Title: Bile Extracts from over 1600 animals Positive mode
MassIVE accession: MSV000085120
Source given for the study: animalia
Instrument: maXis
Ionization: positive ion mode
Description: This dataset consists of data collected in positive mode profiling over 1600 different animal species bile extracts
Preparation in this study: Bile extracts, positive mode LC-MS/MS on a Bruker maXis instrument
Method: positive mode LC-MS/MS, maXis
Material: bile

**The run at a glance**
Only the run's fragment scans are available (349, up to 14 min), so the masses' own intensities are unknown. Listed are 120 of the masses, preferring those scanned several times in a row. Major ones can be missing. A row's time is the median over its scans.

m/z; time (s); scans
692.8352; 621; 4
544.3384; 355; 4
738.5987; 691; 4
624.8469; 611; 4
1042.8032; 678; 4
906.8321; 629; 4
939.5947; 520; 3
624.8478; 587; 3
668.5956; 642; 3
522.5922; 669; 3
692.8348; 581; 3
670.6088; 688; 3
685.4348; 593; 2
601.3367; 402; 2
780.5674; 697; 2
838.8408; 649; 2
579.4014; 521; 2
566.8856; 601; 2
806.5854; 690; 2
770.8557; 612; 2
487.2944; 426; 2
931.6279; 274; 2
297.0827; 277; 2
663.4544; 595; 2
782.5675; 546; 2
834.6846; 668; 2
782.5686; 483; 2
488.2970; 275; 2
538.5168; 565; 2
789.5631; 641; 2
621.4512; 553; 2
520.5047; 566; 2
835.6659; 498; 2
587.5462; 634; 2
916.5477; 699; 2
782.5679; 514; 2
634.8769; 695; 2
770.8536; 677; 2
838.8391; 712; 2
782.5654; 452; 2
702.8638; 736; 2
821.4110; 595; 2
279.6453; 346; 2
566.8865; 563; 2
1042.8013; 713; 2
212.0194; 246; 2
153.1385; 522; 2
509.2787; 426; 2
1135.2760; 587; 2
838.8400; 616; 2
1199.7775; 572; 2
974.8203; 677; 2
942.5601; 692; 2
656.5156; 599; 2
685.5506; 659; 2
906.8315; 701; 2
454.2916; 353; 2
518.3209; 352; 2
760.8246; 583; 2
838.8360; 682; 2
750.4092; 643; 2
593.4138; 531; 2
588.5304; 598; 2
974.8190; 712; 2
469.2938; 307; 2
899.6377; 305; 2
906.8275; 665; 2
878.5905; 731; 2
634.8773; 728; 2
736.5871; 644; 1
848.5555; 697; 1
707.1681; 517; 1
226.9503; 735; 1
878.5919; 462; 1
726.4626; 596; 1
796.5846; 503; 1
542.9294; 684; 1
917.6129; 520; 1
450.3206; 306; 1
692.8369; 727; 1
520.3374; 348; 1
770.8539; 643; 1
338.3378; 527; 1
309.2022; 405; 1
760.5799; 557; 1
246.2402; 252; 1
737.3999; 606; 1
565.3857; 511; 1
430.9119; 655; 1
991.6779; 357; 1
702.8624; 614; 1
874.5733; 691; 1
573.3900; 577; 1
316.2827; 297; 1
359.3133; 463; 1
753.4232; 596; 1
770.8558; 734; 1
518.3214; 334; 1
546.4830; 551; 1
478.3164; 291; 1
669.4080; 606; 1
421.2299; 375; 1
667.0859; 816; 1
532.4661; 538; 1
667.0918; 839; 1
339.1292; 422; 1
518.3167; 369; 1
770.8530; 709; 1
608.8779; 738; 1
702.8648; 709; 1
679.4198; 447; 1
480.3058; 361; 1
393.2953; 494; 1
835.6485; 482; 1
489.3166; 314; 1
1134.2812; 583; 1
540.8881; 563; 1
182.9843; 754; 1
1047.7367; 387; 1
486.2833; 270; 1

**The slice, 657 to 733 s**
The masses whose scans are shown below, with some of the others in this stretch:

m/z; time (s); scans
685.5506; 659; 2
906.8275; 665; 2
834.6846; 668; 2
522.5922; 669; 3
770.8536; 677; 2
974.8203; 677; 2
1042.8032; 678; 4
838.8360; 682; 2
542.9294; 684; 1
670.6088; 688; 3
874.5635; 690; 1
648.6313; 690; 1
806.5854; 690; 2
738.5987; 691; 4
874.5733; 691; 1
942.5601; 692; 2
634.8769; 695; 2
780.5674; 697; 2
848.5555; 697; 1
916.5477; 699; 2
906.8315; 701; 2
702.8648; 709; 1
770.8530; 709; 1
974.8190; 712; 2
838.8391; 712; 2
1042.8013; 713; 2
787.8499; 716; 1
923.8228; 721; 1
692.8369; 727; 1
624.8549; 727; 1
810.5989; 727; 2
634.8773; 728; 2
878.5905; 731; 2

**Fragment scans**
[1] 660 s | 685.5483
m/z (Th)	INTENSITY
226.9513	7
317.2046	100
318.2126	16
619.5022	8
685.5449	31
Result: Tentative composition C45H74NaO3+. This scan alone may not settle the call. Much of the strong signal is not assigned to this ion.

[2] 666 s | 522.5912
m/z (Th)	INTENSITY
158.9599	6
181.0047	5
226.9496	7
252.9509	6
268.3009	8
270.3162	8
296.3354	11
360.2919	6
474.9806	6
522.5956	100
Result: Tentative composition C36H76N+. This scan alone may not settle the call.

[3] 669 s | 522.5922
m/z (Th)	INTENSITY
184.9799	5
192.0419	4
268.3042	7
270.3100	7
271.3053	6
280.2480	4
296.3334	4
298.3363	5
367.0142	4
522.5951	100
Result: Tentative composition C36H76N+. This scan alone may not settle the call.

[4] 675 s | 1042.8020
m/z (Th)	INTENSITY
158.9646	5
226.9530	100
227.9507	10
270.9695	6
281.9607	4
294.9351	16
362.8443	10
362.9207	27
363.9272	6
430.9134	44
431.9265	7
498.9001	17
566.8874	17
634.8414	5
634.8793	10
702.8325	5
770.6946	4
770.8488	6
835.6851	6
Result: Likely salt cluster ion.

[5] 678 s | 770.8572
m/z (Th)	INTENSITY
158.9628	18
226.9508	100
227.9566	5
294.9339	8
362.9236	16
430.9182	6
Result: Likely salt cluster ion: C11H7O18F6Na10+. This scan alone may not settle the call.

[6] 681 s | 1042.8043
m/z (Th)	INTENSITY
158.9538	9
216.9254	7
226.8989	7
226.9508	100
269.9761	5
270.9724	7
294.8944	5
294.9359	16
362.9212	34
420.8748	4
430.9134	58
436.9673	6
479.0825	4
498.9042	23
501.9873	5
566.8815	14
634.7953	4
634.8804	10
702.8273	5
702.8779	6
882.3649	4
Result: Likely salt cluster ion.

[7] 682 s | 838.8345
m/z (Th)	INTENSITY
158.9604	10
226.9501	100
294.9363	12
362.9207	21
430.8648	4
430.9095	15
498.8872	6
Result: Likely salt cluster ion.

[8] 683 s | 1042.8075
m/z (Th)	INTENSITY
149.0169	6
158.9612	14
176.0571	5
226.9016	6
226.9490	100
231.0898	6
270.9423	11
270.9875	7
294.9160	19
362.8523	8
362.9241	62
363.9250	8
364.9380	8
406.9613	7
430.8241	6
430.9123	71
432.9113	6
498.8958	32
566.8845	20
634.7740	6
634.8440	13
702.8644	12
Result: Likely salt cluster ion.

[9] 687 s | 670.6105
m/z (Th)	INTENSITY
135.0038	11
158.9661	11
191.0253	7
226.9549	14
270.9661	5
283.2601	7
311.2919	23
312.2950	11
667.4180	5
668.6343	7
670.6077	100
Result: Likely inorganic or metal-containing ion. This scan alone may not settle the call.

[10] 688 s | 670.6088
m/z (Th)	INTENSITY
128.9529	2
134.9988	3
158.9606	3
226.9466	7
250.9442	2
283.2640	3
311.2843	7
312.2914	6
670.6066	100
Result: Likely inorganic or metal-containing ion. This scan alone may not settle the call.

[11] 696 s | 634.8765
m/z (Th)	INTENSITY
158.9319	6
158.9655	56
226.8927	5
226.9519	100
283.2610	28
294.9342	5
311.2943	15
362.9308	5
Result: Likely salt cluster ion.

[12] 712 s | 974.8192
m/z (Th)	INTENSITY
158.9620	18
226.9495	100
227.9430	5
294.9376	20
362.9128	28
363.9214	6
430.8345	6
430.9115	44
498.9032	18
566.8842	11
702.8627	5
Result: Likely salt cluster ion.

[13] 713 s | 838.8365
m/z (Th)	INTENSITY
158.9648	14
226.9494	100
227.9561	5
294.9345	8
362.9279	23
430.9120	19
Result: Likely salt cluster ion.

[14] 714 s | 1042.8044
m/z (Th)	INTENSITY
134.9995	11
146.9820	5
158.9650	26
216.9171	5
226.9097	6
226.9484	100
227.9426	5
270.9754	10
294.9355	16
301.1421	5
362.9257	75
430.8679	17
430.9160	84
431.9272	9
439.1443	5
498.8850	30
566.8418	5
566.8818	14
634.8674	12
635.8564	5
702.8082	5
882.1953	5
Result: Likely salt cluster ion. This scan alone may not settle the call.

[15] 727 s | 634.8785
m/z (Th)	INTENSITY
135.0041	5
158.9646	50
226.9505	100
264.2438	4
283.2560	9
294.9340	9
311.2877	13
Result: Likely salt cluster ion.

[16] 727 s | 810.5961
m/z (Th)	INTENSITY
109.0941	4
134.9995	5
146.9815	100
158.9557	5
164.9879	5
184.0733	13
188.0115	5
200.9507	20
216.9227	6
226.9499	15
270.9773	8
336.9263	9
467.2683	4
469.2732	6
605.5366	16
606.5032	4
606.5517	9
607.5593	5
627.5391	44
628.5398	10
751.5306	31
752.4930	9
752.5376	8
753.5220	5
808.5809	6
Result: Tentative composition C46H85NO8P+. This scan alone may not settle the call.

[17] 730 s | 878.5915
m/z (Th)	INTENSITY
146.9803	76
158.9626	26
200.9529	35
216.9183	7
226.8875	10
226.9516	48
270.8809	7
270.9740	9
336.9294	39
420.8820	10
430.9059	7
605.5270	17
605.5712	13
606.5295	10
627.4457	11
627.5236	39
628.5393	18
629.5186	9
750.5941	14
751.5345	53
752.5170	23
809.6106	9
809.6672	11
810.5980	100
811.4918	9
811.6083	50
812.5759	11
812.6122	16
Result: Tentative composition C47H86NNaO10P+. This ion alone may not settle the call.
Peaks: 146.9803 = C2H5NaO4P+

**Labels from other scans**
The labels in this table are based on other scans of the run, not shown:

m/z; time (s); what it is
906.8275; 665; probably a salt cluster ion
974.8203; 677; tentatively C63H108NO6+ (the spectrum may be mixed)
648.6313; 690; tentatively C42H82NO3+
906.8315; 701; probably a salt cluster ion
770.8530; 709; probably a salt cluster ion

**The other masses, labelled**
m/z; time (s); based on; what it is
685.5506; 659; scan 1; tentatively C45H74NaO3+ (the spectrum may be mixed)
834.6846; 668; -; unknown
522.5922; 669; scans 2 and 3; tentatively C36H76N+
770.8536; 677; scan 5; probably a salt cluster ion
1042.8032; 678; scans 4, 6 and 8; probably a salt cluster ion
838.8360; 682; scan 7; probably a salt cluster ion
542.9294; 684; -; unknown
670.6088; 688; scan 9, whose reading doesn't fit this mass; unknown
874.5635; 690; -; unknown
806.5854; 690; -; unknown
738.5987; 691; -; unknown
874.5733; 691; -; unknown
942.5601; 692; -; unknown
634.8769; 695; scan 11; probably a salt cluster ion
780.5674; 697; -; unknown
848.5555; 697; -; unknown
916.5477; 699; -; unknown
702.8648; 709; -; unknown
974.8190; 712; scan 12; probably a salt cluster ion
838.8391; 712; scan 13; probably a salt cluster ion
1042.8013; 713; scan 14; probably a salt cluster ion
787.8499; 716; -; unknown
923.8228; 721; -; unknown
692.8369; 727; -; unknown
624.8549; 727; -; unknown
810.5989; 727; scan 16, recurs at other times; tentatively C46H85NO8P+ (perhaps background, or a peak's tail)
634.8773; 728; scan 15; probably a salt cluster ion
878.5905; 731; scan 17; tentatively C47H86NNaO10P+